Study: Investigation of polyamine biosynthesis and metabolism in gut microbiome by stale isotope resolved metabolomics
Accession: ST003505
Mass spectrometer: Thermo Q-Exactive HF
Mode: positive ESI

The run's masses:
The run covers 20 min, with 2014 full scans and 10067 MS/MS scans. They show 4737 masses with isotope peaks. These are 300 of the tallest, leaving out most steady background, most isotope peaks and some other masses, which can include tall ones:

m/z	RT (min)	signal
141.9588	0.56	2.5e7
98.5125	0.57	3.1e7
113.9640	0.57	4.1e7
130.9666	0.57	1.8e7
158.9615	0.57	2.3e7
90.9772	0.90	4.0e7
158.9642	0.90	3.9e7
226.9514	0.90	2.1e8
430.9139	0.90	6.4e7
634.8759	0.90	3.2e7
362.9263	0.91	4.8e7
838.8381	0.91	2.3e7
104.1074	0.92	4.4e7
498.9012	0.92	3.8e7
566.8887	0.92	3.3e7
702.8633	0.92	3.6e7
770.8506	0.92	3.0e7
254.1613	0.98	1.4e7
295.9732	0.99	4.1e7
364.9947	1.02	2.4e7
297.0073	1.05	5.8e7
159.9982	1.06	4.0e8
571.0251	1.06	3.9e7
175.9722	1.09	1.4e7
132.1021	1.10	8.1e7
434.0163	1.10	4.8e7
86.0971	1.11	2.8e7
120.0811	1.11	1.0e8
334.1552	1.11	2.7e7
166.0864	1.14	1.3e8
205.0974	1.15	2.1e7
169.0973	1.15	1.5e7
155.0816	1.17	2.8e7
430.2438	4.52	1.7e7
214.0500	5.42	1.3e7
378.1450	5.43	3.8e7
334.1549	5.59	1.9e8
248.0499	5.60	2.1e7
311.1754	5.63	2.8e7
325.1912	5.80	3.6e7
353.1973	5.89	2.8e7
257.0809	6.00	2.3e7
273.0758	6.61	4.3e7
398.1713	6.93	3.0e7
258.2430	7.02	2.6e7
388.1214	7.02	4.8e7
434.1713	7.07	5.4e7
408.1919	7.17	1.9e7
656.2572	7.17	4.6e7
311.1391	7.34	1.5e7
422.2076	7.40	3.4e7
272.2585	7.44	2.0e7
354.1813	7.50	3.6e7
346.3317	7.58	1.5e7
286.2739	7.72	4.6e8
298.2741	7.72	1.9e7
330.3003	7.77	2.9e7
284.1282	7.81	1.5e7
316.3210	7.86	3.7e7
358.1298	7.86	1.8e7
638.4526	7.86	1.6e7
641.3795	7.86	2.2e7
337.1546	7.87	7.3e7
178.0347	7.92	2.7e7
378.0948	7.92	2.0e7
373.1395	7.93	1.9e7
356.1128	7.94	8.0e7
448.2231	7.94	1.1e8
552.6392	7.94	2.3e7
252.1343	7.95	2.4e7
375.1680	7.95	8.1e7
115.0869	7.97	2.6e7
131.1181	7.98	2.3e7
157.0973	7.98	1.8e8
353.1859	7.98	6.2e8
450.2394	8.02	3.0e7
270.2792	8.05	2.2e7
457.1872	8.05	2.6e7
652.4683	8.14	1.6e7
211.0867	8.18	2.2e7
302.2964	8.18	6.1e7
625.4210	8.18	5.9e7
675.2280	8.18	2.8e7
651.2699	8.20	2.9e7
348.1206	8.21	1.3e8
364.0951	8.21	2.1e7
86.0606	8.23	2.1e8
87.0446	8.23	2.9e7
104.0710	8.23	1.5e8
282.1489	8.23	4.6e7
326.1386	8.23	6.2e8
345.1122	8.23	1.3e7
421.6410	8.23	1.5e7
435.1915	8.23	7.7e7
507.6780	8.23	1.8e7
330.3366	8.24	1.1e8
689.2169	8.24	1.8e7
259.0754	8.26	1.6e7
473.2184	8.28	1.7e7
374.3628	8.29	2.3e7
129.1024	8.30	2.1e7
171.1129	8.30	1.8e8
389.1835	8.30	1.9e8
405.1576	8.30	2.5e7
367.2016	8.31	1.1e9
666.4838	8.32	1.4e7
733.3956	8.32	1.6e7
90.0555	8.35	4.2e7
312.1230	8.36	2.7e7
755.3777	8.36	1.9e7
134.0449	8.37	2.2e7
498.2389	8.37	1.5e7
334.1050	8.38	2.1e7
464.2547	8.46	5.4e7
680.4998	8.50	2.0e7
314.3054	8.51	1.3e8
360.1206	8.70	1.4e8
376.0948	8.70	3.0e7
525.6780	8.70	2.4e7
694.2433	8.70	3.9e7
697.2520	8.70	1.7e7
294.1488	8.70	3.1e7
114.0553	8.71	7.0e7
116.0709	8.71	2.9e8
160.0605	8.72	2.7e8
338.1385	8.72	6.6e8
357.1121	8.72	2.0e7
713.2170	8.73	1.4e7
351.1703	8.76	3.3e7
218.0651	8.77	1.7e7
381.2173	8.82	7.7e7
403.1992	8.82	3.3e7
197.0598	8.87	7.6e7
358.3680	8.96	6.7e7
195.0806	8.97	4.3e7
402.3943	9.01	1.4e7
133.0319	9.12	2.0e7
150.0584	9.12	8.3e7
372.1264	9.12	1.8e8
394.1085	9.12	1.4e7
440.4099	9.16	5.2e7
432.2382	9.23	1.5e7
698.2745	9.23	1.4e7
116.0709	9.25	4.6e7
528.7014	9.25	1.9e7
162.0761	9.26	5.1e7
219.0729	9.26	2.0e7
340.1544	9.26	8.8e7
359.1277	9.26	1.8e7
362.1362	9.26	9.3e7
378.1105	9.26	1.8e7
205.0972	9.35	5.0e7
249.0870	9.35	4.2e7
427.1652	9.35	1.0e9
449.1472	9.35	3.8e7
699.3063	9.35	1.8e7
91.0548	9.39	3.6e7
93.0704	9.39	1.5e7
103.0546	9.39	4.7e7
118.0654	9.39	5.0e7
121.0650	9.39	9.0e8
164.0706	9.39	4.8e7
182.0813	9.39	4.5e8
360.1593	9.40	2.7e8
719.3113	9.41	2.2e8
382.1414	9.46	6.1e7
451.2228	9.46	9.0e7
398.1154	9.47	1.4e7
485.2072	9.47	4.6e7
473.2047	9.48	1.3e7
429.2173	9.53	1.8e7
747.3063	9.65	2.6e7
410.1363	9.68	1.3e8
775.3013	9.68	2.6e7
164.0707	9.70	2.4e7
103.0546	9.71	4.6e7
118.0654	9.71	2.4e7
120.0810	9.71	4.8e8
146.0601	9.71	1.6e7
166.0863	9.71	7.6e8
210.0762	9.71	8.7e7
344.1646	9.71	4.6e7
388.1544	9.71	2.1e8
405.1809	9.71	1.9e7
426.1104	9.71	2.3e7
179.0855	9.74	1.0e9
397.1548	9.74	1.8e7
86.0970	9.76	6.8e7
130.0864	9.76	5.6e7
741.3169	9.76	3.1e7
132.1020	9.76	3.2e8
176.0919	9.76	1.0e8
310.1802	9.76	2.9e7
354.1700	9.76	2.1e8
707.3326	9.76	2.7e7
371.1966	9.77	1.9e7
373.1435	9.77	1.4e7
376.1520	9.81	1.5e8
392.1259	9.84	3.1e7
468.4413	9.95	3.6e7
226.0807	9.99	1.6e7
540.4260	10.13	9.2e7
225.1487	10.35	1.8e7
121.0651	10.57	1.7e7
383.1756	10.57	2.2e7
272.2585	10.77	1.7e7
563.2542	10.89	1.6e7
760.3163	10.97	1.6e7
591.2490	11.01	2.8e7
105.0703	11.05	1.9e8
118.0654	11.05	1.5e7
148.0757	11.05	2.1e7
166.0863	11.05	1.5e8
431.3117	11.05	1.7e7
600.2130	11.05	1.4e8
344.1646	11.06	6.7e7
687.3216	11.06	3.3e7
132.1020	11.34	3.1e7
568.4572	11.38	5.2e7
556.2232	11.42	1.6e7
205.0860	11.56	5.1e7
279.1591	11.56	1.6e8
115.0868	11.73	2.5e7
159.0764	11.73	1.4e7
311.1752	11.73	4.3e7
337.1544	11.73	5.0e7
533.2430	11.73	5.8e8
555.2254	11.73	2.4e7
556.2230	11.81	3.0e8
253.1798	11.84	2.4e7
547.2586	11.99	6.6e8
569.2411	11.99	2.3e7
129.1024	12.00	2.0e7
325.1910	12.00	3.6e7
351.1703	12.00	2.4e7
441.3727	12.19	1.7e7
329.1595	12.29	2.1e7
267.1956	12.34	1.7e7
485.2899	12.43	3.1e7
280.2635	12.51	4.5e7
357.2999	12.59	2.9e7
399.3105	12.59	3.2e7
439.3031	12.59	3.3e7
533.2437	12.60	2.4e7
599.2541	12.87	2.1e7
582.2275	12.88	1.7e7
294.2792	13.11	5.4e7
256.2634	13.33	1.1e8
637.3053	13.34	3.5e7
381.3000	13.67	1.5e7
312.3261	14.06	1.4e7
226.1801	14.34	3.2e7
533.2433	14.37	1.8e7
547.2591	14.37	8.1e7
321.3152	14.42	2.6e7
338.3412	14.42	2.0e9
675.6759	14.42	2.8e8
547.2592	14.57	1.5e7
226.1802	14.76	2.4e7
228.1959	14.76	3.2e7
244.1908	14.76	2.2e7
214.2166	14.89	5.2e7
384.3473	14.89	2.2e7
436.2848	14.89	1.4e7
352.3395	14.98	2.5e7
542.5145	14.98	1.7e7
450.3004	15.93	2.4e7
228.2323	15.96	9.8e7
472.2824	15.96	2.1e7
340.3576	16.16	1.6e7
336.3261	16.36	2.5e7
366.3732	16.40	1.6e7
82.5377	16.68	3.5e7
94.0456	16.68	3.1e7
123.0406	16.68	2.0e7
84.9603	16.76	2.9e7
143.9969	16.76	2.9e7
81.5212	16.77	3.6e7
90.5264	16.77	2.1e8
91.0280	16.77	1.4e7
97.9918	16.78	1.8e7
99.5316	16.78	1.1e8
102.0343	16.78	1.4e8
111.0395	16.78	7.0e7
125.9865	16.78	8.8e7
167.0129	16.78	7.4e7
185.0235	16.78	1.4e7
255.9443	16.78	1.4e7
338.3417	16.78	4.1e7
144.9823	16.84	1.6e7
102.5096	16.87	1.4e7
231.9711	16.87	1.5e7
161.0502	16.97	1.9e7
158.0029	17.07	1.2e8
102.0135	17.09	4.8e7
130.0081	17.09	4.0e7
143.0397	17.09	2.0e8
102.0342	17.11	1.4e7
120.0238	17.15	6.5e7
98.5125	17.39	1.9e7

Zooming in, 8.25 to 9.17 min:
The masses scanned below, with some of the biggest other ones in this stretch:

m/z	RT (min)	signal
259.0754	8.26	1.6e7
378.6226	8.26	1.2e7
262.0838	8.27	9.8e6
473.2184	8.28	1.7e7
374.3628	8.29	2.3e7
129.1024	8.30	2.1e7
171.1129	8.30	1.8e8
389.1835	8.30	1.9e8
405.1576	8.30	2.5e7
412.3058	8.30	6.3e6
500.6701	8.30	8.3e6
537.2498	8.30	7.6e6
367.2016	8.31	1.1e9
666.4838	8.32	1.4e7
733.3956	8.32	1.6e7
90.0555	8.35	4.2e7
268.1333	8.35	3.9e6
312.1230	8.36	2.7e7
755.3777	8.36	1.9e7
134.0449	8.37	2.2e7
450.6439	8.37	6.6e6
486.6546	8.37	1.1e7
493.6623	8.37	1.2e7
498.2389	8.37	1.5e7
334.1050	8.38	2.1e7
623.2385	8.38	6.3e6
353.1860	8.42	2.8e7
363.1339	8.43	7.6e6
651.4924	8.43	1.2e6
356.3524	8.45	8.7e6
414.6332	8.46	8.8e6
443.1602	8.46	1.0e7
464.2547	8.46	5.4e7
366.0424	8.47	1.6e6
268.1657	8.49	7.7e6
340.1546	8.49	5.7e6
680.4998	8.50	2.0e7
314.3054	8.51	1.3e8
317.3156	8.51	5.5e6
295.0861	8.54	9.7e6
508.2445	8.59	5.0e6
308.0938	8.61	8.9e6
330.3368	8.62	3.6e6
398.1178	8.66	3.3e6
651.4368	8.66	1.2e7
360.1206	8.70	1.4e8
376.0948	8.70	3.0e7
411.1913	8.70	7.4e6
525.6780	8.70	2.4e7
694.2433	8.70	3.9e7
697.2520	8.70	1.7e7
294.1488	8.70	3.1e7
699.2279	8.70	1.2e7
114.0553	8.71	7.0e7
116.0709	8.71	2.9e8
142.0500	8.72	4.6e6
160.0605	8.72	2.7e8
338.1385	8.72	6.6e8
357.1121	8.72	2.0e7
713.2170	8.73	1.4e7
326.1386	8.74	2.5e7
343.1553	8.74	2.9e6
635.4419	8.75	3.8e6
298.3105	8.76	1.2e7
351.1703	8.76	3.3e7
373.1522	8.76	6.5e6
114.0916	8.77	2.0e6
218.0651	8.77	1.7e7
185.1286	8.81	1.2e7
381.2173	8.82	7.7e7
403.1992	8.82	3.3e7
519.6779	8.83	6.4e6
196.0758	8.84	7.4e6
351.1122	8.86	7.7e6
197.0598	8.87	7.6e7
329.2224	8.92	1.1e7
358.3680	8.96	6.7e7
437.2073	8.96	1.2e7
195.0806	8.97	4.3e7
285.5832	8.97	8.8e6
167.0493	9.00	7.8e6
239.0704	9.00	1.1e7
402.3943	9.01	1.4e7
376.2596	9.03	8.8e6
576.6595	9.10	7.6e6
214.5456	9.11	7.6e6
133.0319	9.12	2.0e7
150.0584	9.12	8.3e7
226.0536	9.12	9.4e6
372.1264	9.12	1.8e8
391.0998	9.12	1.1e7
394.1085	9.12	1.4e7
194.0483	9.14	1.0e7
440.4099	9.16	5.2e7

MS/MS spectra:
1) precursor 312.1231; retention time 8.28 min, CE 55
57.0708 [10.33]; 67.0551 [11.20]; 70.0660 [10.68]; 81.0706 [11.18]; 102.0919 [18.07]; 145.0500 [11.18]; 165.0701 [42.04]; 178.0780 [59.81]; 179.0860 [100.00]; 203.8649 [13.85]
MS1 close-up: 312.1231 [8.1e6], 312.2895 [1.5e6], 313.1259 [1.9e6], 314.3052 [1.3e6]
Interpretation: Best ion formula, uncertain: C18H18NO4+.
Peak assignments:
- 179.0860 C14H11+
- 178.0780 C14H10+•
- 165.0701 C13H9+
- 145.0500 C6H9O4+
- 81.0706 C6H9+
- 67.0551 C5H7+
- 57.0708 C4H9+

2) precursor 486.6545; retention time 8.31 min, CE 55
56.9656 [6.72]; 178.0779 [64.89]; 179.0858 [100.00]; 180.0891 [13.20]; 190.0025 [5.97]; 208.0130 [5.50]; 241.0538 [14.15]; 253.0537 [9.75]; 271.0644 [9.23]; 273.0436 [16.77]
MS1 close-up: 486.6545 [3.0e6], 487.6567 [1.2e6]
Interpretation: Likely multiply charged ion. This ion alone may not settle the call.

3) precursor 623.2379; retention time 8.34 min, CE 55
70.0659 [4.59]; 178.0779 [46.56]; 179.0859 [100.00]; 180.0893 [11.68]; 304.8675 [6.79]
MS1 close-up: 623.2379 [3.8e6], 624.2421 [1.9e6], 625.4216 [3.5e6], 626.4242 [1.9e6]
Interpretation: Comes out with scan 1, and together they fit one molecule, C18H17NO4, as [M+H]+ there and [2M+H]+ here. From this scan alone: Formula only (level 4): C29H31FN8O7, [M+H]+.
Peak assignments:
- 179.0859 C14H11+
- 178.0779 C9H9FN3+
- 70.0659 C4H8N+

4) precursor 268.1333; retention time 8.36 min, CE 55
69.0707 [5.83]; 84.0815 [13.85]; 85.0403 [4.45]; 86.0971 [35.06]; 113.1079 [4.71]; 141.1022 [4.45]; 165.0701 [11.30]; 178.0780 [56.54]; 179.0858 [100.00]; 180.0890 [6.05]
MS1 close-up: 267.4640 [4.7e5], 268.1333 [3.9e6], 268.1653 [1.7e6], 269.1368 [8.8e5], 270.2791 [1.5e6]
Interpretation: Best ion formula, uncertain: C17H18NO2+.
Peak assignments:
- 179.0858 C14H11+ loss of C3H7NO2
- 178.0780 C14H10+•
- 165.0701 C13H9+
- 86.0971 C5H12N+
- 84.0815 C5H10N+
- 69.0707 C5H9+

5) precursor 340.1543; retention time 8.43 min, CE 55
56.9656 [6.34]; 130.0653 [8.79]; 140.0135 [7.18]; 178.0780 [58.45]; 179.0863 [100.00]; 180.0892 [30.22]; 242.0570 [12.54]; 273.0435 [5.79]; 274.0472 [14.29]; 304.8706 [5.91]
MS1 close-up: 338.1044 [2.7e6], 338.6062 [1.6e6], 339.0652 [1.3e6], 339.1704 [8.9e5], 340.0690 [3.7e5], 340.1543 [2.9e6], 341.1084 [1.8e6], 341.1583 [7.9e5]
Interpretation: Ion formula C20H22NO4+; adduct and structure open. Likely class: Fluorenes.
Peak assignments:
- 179.0863 C14H11+
- 178.0780 C14H10+•
- 130.0653 C9H8N+

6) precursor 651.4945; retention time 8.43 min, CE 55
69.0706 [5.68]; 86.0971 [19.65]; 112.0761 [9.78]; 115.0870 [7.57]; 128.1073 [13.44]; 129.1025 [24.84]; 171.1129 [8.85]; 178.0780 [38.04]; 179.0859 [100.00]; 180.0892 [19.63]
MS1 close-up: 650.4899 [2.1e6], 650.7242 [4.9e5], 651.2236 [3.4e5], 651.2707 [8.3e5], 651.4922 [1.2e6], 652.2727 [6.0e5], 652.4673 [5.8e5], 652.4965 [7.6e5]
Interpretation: By mass alone: 129.1025 C6H13N2O+, 128.1073 C7H14NO+, 115.0870 C5H11N2O+, 112.0761 C6H10NO+, 86.0971 C5H12N+, 69.0706 C5H9+. The spectrum may be mixed.

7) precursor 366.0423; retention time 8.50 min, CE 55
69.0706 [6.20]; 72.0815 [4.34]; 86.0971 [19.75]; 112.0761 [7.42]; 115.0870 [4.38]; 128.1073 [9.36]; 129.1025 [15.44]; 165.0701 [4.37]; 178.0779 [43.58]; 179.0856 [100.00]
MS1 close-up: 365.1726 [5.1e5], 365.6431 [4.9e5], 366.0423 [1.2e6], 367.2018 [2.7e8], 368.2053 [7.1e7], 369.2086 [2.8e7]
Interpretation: By mass alone: 129.1025 C6H13N2O+, 128.1073 C7H14NO+, 112.0761 C6H10NO+, 86.0971 C5H12N+, 69.0706 C5H9+. Tentative formulas, best first: C11H16N3O7S2+ 0.36. The spectrum may be mixed.

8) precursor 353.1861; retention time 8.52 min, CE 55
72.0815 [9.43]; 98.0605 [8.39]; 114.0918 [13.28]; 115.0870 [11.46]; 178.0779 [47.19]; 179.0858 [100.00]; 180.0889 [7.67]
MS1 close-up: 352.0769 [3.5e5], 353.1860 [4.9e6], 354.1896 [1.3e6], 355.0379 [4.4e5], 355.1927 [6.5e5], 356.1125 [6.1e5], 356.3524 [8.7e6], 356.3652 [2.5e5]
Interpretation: Ion C21H25N2O3+, likely [M+H]+ of C21H24N2O3; structure open.
Possible structures for C21H24N2O3 [M+H]+ (probability):
- CC(=O)NCCCCNC(=O)OCC1c2ccccc2-c2ccccc21 (in silico) 22%
- other 78%
Peak assignments:
- 179.0858 C14H11+
- 178.0779 C14H10+•
- 115.0870 C5H11N2O+
- 114.0918 C6H12NO+
- 98.0605 C5H8NO+
- 72.0815 C4H10N+

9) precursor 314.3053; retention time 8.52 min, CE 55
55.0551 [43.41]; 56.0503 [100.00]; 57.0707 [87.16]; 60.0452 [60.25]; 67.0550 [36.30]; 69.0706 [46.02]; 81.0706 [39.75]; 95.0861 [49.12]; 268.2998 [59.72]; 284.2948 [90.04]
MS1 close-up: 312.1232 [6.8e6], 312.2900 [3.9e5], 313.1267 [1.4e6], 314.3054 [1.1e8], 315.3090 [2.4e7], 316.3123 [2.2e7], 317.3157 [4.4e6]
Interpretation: Ion formula C19H40NO2+; adduct and structure open.
Peak assignments:
- 95.0861 C7H11+
- 81.0706 C6H9+
- 69.0706 C5H9+
- 67.0550 C5H7+
- 60.0452 C2H6NO+
- 57.0707 C4H9+
- 56.0503 C3H6N+
- 55.0551 C4H7+

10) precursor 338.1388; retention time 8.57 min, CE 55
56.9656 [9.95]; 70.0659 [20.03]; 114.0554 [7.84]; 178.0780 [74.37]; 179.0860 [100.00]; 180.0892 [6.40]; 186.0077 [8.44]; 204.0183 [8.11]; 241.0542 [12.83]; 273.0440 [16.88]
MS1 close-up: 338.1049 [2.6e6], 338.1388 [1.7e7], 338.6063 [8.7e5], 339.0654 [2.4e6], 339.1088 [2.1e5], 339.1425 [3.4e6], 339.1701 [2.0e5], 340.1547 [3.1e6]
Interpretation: Ion formula C20H20NO4+; adduct and structure open. Likely class: Fluorenes.
Peak assignments:
- 179.0860 C14H11+
- 178.0780 C14H10+•
- 114.0554 C5H8NO2+
- 70.0659 C4H8N+

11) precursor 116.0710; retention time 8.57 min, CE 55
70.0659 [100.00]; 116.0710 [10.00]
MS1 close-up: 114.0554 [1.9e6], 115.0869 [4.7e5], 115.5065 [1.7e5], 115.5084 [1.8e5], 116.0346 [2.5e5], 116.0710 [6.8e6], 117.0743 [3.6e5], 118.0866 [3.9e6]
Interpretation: Ion formula C5H10NO2+; adduct and structure open. Likely class: Carboxylic acids and derivatives.
Possible structures for C5H9NO2 [M+H]+ (probability):
- Proline, O=C(O)C1CCCN1 36%
- Allylglycine, C=CCC(N)C(=O)O 3%
- 2-amino-3-methylbut-3-enoic acid, C=C(C)C(N)C(=O)O 3%
- other 58%
Peak assignments:
- 116.0710 C5H10NO2+ (precursor)
- 70.0659 C4H8N+ loss of CH2O2

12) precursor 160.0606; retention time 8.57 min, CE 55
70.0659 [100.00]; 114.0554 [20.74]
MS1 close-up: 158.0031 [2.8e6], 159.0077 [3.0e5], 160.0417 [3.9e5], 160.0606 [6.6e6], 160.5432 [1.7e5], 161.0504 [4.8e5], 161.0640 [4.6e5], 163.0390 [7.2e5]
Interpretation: Ion formula C6H10NO4+; adduct and structure open. Likely class: Carboxylic acids and derivatives.
Peak assignments:
- 114.0554 C5H8NO2+ loss of CH2O2
- 70.0659 C4H8N+ loss of C2H2O4

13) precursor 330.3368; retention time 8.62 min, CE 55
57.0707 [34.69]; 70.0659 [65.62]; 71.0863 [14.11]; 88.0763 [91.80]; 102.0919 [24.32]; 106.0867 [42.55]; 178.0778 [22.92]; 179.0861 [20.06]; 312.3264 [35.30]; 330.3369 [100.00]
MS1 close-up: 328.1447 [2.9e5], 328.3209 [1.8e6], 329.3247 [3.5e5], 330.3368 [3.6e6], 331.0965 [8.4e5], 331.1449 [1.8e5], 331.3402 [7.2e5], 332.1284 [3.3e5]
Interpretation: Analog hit: Lauryldiethanolamine | CCCCCCCCCCCCN(CCO)CCO | [M+H]+ | delta +56.0626 | +C4H8. Ion C20H44NO2+, neutral C20H43NO2. Reads as C4H8 more (longer chain). The formula is firmer than the structure.
Peak assignments:
- 330.3369 C20H44NO2+ (precursor)
- 106.0867 C4H12NO2+
- 102.0919 C5H12NO+
- 88.0763 C4H10NO+
- 71.0863 C5H11+
- 70.0659 C4H8N+
- 57.0707 C4H9+

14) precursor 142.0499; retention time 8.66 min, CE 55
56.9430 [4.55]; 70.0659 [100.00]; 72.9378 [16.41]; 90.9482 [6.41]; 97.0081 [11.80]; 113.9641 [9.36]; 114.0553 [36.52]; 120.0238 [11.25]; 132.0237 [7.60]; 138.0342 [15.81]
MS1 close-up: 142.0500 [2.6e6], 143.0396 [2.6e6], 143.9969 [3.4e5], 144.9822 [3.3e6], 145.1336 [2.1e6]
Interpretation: Ion formula C6H8NO3+; adduct and structure open.
Possible structures (probability):
- pyrrolidine-1,2-dicarboxylic acid, O=C(O)C1CCCN1C(=O)O as [M+H-H2O]+ 19%
- 5,6,7,7a-tetrahydropyrrolo[1,2-c][1,3]oxazole-1,3-dione, O=C1OC(=O)N2CCCC12 as [M+H]+ 5%
- other 76%
Peak assignments:
- 114.0553 C5H8NO2+ loss of CO
- 70.0659 C4H8N+ loss of C2O3

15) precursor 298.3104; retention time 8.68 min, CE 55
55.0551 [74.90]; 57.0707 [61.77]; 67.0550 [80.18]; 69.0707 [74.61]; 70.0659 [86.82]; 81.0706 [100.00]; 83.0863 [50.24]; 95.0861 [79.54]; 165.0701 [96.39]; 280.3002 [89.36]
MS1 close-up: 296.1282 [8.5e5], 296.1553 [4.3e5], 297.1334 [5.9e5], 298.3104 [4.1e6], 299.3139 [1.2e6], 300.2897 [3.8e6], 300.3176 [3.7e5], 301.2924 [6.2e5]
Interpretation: Ion C19H40NO+, likely [M+H]+ of C19H39NO; structure open.
Peak assignments:
- 95.0861 C7H11+
- 83.0863 C6H11+
- 81.0706 C6H9+
- 70.0659 C4H8N+
- 69.0707 C5H9+
- 67.0550 C5H7+
- 57.0707 C4H9+
- 55.0551 C4H7+

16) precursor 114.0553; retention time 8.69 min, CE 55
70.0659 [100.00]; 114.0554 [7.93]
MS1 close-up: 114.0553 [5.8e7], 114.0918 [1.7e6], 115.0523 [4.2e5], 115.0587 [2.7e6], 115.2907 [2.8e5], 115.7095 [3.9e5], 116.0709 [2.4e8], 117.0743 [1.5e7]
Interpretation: Comes out with scan 12, whose fragments include this mass, so it may be a piece formed before the scan. Going by this scan only: Ion formula C5H8NO2+; adduct and structure open. Possibly formed in the source.
Peak assignments:
- 114.0554 C5H8NO2+ (precursor)
- 70.0659 C4H8N+ loss of CO2

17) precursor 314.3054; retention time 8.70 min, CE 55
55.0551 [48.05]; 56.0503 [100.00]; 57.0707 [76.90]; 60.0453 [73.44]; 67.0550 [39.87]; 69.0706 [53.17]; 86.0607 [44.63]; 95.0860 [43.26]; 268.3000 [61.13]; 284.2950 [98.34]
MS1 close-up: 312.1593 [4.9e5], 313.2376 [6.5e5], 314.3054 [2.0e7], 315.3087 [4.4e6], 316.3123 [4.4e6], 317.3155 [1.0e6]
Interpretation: Ion formula C19H40NO2+; adduct and structure open.
Peak assignments:
- 95.0860 C7H11+
- 86.0607 C4H8NO+
- 69.0706 C5H9+
- 67.0550 C5H7+
- 60.0453 C2H6NO+
- 57.0707 C4H9+
- 56.0503 C3H6N+
- 55.0551 C4H7+

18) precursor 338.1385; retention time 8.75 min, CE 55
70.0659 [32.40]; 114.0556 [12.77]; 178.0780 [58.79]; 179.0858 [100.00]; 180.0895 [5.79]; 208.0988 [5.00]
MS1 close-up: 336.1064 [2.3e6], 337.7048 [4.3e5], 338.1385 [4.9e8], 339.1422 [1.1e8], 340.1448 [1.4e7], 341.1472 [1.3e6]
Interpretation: Ion formula C20H20NO4+; adduct and structure open.
Peak assignments:
- 179.0858 C14H11+
- 178.0780 C14H10+•
- 114.0556 C5H8NO2+
- 70.0659 C4H8N+

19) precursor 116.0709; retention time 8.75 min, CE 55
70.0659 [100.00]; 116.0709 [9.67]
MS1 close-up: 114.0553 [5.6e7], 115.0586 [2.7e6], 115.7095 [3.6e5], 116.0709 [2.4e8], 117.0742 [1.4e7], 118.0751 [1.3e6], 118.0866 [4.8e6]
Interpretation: [M+H]+ of C5H9NO2: Proline, O=C(O)C1CCCN1. Likely class: Carboxylic acids and derivatives.
Possible structures for C5H9NO2 [M+H]+ (probability):
- Proline, O=C(O)C1CCCN1 92%
- other 8%
Peak assignments:
- 116.0709 C5H10NO2+ (precursor)
- 70.0659 C4H8N+ pyrrolinium (proline/pyrrolidine immonium)

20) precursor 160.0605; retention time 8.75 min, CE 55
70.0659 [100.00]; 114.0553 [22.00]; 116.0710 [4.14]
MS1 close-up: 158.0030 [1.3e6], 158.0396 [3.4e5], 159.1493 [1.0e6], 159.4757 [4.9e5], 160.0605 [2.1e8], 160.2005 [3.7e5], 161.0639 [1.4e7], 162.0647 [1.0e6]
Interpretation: Ion C6H10NO4+, likely [M+H]+ of C6H9NO4; structure open.
Possible structures for C6H9NO4 [M+H]+ (probability):
- pyrrolidine-1,2-dicarboxylic acid, O=C(O)C1CCCN1C(=O)O 43%
- O=COC(=O)OC1CCCN1 (in silico) 3%
- other 54%
Peak assignments:
- 116.0710 C5H10NO2+ loss of CO2
- 114.0553 C5H8NO2+ loss of CH2O2
- 70.0659 C4H8N+ loss of C2H2O4

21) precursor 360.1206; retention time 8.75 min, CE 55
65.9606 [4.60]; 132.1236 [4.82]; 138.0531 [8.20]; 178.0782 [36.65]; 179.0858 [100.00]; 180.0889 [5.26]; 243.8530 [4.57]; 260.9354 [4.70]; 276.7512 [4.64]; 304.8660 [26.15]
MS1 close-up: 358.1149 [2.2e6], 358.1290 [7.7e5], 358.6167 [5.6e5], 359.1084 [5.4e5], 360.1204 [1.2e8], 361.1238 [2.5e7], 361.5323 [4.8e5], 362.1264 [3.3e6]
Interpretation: Elutes with scan 10, and together they fit one molecule, C20H19NO4, as [M+H]+ there and [M+Na]+ here. So this ion is probably C20H19NNaO4+.
Peak assignments:
- 179.0858 C14H11+
- 178.0782 C14H10+•
- 138.0531 C5H9NNaO2+

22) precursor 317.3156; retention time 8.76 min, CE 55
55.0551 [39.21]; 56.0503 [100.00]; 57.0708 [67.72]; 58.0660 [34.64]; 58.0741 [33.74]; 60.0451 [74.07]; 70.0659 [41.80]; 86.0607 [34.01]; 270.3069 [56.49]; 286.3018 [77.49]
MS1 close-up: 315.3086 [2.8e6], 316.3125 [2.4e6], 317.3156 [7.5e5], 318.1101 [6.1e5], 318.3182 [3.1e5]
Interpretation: By mass alone: 86.0607 C4H8NO+, 70.0659 C4H8N+, 60.0451 C2H6NO+, 56.0503 C3H6N+.

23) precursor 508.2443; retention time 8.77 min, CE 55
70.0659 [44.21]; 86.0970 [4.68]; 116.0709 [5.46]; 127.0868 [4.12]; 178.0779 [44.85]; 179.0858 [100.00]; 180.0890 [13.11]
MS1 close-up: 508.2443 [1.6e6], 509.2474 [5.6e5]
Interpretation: Tentatively CC(C)CC(NC(=O)C1CCCN1C(=O)CNC(=O)OCC1c2ccccc2-c2ccccc21)C(=O)O or a related isomer (C28H33N3O6, [M+H]+).
Possible structures for C28H33N3O6 [M+H]+ (probability):
- CC(C)CC(NC(=O)C1CCCN1C(=O)CNC(=O)OCC1c2ccccc2-c2ccccc21)C(=O)O 18%
- CC(C)CC(NC(=O)CNC(=O)OCC1c2ccccc2-c2ccccc21)C(=O)N1CCCC1C(=O)O (in silico) 5%
- other 77%
Peak assignments:
- 179.0858 C14H11+
- 178.0779 C14H10+•
- 127.0868 C6H11N2O+
- 116.0709 C5H10NO2+
- 86.0970 C5H12N+
- 70.0659 C4H8N+

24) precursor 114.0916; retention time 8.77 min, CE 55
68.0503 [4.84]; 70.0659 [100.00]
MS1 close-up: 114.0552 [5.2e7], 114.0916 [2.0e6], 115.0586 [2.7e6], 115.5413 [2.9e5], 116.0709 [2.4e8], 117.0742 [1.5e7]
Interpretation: Ion formula C6H12NO+; adduct and structure open. Possibly formed in the source.
Peak assignments:
- 70.0659 C4H8N+ loss of C2H4O
- 68.0503 C4H6N+ loss of C2H6O

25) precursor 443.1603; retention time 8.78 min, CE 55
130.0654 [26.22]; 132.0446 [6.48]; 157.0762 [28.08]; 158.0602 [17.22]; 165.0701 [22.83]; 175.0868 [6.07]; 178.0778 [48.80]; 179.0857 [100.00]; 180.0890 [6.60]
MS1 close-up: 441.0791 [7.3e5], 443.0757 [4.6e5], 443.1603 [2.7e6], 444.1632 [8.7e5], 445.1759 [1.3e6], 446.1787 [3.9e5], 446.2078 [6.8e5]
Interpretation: Ion C26H23N2O5+, likely [M+H]+ of C26H22N2O5; structure open.
Possible structures for C26H22N2O5 [M+H]+ (probability):
- O=C(NC(CC1C(=O)Nc2ccccc21)C(=O)O)OCC1c2ccccc2-c2ccccc21 46%
- O=C(O)C1CC2(O)c3ccccc3NC2N1C(=O)OCC1c2ccccc2-c2ccccc21 (in silico) 6%
- other 48%
Peak assignments:
- 179.0857 C14H11+
- 178.0778 C14H10+•
- 175.0868 C10H11N2O+
- 165.0701 C13H9+
- 158.0602 C10H8NO+
- 157.0762 C10H9N2+
- 132.0446 C8H6NO+
- 130.0654 C9H8N+

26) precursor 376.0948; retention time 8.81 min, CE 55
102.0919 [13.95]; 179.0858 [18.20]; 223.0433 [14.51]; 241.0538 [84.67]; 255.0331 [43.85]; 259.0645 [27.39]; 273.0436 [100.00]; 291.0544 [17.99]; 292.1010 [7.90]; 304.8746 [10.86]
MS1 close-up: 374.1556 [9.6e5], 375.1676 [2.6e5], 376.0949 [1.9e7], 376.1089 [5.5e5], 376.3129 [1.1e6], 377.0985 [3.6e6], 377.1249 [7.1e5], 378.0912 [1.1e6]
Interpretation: Elutes with scan 21, and together they fit one molecule, C20H19NO4, as [M+Na]+ there and [M+K]+ here. The ion is then C20H19KNO4+.

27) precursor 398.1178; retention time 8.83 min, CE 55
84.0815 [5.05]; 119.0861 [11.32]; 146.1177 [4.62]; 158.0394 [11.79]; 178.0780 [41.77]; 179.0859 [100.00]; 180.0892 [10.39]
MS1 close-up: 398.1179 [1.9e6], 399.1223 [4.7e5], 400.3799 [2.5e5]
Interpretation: By mass alone: 119.0861 C9H11+, 84.0815 C5H10N+. Tentative formulas, best first: C20H20N3O4S+ 0.10.

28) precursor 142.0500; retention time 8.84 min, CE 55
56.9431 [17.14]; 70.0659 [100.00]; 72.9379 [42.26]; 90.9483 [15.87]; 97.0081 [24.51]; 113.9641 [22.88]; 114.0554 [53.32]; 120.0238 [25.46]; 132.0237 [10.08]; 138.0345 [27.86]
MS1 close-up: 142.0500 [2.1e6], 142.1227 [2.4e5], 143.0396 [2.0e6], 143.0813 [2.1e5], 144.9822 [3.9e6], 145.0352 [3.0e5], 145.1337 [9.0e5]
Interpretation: Ion formula C6H8NO3+; adduct and structure open. Some main peaks are unassigned, so the spectrum may be mixed.

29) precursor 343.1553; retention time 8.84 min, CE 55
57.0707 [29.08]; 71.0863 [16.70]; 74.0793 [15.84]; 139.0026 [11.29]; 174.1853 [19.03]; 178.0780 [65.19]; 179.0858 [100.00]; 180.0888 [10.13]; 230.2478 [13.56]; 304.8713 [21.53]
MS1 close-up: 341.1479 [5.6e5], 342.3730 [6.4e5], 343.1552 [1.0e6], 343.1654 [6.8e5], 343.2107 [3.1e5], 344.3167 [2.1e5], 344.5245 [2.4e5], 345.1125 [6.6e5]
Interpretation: By mass alone: 71.0863 C5H11+, 57.0707 C4H9+. Tentative formulas, best first: C21H19N4O+ 0.22. The spectrum may be mixed.

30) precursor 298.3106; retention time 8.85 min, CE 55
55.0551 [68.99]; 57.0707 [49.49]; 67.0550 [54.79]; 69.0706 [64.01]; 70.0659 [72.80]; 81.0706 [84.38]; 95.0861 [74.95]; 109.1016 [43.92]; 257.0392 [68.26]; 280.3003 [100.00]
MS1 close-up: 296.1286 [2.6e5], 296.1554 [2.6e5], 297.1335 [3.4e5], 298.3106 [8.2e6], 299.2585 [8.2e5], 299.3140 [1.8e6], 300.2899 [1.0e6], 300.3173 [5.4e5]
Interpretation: Ion formula C19H40NO+; adduct and structure open.
Peak assignments:
- 280.3003 C19H38N+ loss of H2O
- 109.1016 C8H13+
- 95.0861 C7H11+
- 81.0706 C6H9+
- 70.0659 C4H8N+
- 69.0706 C5H9+
- 67.0550 C5H7+
- 57.0707 C4H9+
- 55.0551 C4H7+

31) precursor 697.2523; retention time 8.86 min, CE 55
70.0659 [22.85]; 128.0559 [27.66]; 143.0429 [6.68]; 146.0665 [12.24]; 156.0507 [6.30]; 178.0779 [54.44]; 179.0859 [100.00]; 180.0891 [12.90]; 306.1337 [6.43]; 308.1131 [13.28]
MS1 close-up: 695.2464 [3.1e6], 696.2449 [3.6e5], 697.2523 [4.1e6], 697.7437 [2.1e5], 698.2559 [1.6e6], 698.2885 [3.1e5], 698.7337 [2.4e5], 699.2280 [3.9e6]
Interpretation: Appears at about the same time as scan 21, and together they fit one molecule, C20H19NO4, as [M+Na]+ there and [2M+Na]+ here. That would make the ion C40H38N2NaO8+.
Peak assignments:
- 306.1337 C14H21NNaO5+
- 179.0859 C14H11+
- 178.0779 C14H10+•
- 156.0507 C3H10NO6+
- 143.0429 C3H8N2NaO3+
- 70.0659 C4H8N+

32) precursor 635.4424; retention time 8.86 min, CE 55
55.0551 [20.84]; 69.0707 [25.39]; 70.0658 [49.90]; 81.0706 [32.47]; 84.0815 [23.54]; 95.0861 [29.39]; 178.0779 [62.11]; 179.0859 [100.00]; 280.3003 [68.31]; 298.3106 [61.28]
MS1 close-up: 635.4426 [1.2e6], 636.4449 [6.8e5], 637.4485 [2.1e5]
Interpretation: By mass alone: 95.0861 C7H11+, 84.0815 C5H10N+, 81.0706 C6H9+, 70.0658 C4H8N+, 69.0707 C5H9+.

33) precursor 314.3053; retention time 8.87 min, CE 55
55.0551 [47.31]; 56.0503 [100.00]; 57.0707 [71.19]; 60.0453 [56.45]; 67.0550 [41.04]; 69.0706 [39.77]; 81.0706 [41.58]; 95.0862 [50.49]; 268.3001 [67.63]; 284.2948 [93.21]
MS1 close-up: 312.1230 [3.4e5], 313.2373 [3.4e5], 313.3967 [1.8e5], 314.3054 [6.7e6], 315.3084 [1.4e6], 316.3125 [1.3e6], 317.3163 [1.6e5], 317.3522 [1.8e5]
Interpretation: Ion formula C19H40NO2+; adduct and structure open.
Peak assignments:
- 95.0862 C7H11+
- 81.0706 C6H9+
- 69.0706 C5H9+
- 67.0550 C5H7+
- 60.0453 C2H6NO+
- 57.0707 C4H9+
- 56.0503 C3H6N+
- 55.0551 C4H7+

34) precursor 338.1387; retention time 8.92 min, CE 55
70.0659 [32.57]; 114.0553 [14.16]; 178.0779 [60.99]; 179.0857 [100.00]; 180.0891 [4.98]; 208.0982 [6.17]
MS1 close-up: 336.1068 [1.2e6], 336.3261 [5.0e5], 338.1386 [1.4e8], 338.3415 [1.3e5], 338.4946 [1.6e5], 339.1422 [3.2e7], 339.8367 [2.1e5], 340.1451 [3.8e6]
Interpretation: Elutes with scan 21, and the two masses fit one molecule, C20H19NO4, as [M+Na]+ there and [M+H]+ here. That would make the ion C20H20NO4+.
Peak assignments:
- 208.0982 C11H14NO3+
- 179.0857 C14H11+
- 178.0779 C14H10+•
- 114.0553 C5H8NO2+
- 70.0659 C4H8N+

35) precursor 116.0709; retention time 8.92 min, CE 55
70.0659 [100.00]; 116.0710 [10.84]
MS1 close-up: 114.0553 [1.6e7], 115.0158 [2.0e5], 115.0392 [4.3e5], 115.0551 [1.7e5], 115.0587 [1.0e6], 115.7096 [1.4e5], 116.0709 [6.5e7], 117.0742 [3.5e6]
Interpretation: [M+H]+ of C5H9NO2: Proline, O=C(O)C1CCCN1. Likely class: Carboxylic acids and derivatives.
Possible structures for C5H9NO2 [M+H]+ (probability):
- Proline, O=C(O)C1CCCN1 92%
- other 8%
Peak assignments:
- 116.0710 C5H10NO2+ (precursor)
- 70.0659 C4H8N+ pyrrolinium (proline/pyrrolidine immonium)

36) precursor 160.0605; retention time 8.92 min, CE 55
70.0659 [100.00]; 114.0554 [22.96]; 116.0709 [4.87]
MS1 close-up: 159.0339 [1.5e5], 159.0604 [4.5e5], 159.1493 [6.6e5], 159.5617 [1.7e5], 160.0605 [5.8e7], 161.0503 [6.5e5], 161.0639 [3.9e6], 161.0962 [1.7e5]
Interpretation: Ion C6H10NO4+, likely [M+H]+ of C6H9NO4; structure open.
Possible structures for C6H9NO4 [M+H]+ (probability):
- pyrrolidine-1,2-dicarboxylic acid, O=C(O)C1CCCN1C(=O)O 43%
- O=COC(=O)OC1CCCN1 (in silico) 3%
- other 54%
Peak assignments:
- 116.0709 C5H10NO2+ loss of CO2
- 114.0554 C5H8NO2+ loss of CH2O2
- 70.0659 C4H8N+ loss of C2H2O4

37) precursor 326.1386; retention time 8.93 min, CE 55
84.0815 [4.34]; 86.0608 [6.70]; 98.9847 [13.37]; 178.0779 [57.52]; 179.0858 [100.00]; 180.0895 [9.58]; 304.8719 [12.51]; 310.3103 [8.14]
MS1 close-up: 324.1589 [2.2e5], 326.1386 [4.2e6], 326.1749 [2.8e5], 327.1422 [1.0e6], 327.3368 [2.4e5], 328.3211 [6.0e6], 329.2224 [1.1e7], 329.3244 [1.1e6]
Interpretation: Best ion formula, uncertain: C19H20NO4+. Likely class: Fluorenes.
Peak assignments:
- 179.0858 C14H11+
- 178.0779 C14H10+•
- 86.0608 C4H8NO+
- 84.0815 C5H10N+

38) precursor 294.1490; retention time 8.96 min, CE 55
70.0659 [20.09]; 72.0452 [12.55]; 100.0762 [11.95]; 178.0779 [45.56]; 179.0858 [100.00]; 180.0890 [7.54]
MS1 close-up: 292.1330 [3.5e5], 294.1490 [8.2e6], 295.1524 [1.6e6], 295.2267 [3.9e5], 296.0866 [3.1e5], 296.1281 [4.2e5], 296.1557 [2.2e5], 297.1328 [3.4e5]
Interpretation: Tentatively 9H-fluoren-9-ylmethyl pyrrolidine-2-carboxylate, O=C(OCC1c2ccccc2-c2ccccc21)C1CCCN1 (C19H19NO2, [M+H]+).
Possible structures for C19H19NO2 [M+H]+ (probability):
- 9H-fluoren-9-ylmethyl pyrrolidine-2-carboxylate, O=C(OCC1c2ccccc2-c2ccccc21)C1CCCN1 51%
- other 49%
Peak assignments:
- 179.0858 C14H11+
- 178.0779 C14H10+•
- 100.0762 C5H10NO+
- 72.0452 C3H6NO+
- 70.0659 C4H8N+

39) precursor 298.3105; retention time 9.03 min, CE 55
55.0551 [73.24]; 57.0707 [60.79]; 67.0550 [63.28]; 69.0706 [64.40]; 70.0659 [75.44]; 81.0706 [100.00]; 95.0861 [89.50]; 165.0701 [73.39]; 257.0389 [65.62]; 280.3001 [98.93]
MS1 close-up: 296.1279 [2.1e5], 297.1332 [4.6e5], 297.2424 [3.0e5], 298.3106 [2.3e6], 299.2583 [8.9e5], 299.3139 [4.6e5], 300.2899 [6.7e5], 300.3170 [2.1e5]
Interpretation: Ion C19H40NO+, likely [M+H]+ of C19H39NO; structure open.
Peak assignments:
- 95.0861 C7H11+
- 81.0706 C6H9+
- 70.0659 C4H8N+
- 69.0706 C5H9+
- 67.0550 C5H7+
- 57.0707 C4H9+
- 55.0551 C4H7+

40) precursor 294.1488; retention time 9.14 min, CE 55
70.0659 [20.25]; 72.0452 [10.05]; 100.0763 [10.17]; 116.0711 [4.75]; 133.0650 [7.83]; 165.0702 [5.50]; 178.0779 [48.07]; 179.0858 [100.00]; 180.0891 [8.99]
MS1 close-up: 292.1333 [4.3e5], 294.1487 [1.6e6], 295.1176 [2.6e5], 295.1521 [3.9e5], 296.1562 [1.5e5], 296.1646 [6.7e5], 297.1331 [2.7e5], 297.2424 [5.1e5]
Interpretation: Tentatively 9H-fluoren-9-ylmethyl pyrrolidine-2-carboxylate, O=C(OCC1c2ccccc2-c2ccccc21)C1CCCN1 (C19H19NO2, [M+H]+).
Possible structures for C19H19NO2 [M+H]+ (probability):
- 9H-fluoren-9-ylmethyl pyrrolidine-2-carboxylate, O=C(OCC1c2ccccc2-c2ccccc21)C1CCCN1 50%
- other 50%
Peak assignments:
- 179.0858 C14H11+
- 178.0779 C14H10+•
- 165.0702 C13H9+
- 133.0650 C9H9O+
- 116.0711 C5H10NO2+
- 100.0763 C5H10NO+
- 72.0452 C3H6NO+
- 70.0659 C4H8N+

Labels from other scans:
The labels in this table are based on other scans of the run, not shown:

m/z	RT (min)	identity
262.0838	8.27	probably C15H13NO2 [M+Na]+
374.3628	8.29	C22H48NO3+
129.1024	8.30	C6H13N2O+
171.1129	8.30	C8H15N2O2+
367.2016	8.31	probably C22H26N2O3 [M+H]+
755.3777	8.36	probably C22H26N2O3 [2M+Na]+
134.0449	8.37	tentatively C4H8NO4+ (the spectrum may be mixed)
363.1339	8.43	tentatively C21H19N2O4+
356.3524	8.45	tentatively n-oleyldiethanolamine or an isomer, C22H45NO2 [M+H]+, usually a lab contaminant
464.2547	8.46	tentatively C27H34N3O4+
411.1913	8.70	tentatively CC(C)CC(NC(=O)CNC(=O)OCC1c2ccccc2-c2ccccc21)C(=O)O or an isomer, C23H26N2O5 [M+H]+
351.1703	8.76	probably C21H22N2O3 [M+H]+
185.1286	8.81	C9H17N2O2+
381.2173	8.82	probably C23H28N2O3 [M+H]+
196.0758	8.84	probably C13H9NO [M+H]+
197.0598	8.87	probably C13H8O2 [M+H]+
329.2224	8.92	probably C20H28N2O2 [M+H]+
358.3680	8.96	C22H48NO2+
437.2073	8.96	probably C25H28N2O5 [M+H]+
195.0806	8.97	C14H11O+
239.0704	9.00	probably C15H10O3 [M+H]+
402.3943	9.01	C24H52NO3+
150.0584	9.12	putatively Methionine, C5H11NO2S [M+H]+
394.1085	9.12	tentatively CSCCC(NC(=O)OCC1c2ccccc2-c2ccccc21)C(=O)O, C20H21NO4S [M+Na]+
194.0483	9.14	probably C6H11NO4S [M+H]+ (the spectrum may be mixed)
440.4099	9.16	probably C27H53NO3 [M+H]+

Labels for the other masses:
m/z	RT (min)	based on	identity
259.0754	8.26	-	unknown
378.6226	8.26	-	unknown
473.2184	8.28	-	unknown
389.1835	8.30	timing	probably [M+Na]+ of the molecule that gives 367.2016 (C22H26N2O3)
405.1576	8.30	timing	probably [M+K]+ of the molecule that gives 367.2016 (C22H26N2O3)
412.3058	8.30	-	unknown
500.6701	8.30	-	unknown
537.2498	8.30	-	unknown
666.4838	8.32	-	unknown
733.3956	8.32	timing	probably [2M+H]+ of the molecule that gives 367.2016 (C22H26N2O3)
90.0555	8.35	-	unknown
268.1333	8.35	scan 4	tentatively C17H18NO2+
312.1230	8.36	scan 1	tentatively C18H18NO4+, which with 334.1050 fits [M+H]+ of C18H17NO4
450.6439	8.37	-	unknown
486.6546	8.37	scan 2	probably a multiply charged ion
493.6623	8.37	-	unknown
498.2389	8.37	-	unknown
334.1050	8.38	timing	probably [M+Na]+ of the molecule that gives 312.1230 (tentatively C18H17NO4)
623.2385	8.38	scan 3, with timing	probably C29H31FN8O7 [M+H]+, though it may just be [2M+H]+ of the molecule that gives 312.1230 (tentatively C18H17NO4)
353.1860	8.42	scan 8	probably C21H24N2O3 [M+H]+
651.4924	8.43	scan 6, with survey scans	probably an isotope peak of 650.4893
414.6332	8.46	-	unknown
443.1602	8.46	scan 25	probably C26H22N2O5 [M+H]+
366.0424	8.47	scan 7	unknown
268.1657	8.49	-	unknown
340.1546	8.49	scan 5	C20H22NO4+
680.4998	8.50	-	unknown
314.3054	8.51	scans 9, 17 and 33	C19H40NO2+
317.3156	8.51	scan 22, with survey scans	probably an isotope peak of 316.3122
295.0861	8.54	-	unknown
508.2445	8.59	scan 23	tentatively CC(C)CC(NC(=O)C1CCCN1C(=O)CNC(=O)OCC1c2ccccc2-c2ccccc21)C(=O)O or an isomer, C28H33N3O6 [M+H]+
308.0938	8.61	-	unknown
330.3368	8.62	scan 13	probably C20H43NO2 [M+H]+
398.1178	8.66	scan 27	unknown
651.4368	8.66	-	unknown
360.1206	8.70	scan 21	probably C20H19NO4 [M+Na]+
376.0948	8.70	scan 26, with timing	probably [M+K]+ of the molecule that gives 360.1206 (C20H19NO4)
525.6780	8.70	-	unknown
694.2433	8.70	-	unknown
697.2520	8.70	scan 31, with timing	probably [2M+Na]+ of the molecule that gives 360.1206 (C20H19NO4)
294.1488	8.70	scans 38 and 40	tentatively 9H-fluoren-9-ylmethyl pyrrolidine-2-carboxylate, C19H19NO2 [M+H]+
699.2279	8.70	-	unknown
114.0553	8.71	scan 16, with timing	C5H8NO2+, probably an in-source fragment of the molecule that gives 160.0605 (C6H9NO4)
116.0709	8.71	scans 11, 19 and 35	Proline, C5H9NO2 [M+H]+
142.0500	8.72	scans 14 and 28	C6H8NO3+
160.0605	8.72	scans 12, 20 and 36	probably C6H9NO4 [M+H]+
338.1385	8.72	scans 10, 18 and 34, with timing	probably [M+H]+ of the molecule that gives 360.1206 (C20H19NO4)
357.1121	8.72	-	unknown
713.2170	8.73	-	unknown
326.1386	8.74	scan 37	tentatively C19H20NO4+
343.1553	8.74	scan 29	unknown
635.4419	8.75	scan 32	unknown
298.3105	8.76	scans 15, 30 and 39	probably C19H39NO [M+H]+
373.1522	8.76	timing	probably [M+Na]+ of the molecule that gives 351.1703 (C21H22N2O3)
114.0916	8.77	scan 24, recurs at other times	C6H12NO+ (perhaps background, or a peak's tail)
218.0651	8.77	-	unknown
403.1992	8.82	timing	probably [M+Na]+ of the molecule that gives 381.2173 (C23H28N2O3)
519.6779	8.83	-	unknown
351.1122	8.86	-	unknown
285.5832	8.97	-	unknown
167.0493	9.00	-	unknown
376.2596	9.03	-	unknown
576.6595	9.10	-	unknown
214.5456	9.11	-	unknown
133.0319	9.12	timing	probably [M+H-NH3]+ of the molecule that gives 150.0584 (putatively Methionine)
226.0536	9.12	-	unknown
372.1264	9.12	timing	probably [M+H]+ of the molecule that gives 394.1085 (tentatively CSCCC(NC(=O)OCC1c2ccccc2-c2ccccc21)C(=O)O)
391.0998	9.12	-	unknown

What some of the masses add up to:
- At 8.31 min, 4 masses probably come from one molecule, C22H26N2O3: 367.2016 [M+H]+, 389.1835 [M+Na]+, 405.1576 [M+K]+ and 733.3956 [2M+H]+.
- At 8.36 min, 2 masses probably come from one molecule, C18H17NO4: 312.1230 [M+H]+ and 334.1050 [M+Na]+.
- At 8.70 min, 4 masses probably come from one molecule, C20H19NO4: 360.1206 [M+Na]+, 338.1385 [M+H]+, 376.0948 [M+K]+ and 697.2520 [2M+Na]+.
- At 8.72 min, 2 masses probably come from one molecule, C6H9NO4: 160.0605 [M+H]+ and 114.0553 fragment.
- At 8.76 min, 2 masses probably come from one molecule, C21H22N2O3: 351.1703 [M+H]+ and 373.1522 [M+Na]+.
- At 8.82 min, 2 masses probably come from one molecule, C23H28N2O3: 381.2173 [M+H]+ and 403.1992 [M+Na]+.
- At 9.12 min, 2 masses probably come from one molecule, putatively Methionine (C5H11NO2S): 150.0584 [M+H]+ and 133.0319 [M+H-NH3]+.
- At 9.12 min, 2 masses probably come from one molecule, tentatively CSCCC(NC(=O)OCC1c2ccccc2-c2ccccc21)C(=O)O (C20H21NO4S): 394.1085 [M+Na]+ and 372.1264 [M+H]+.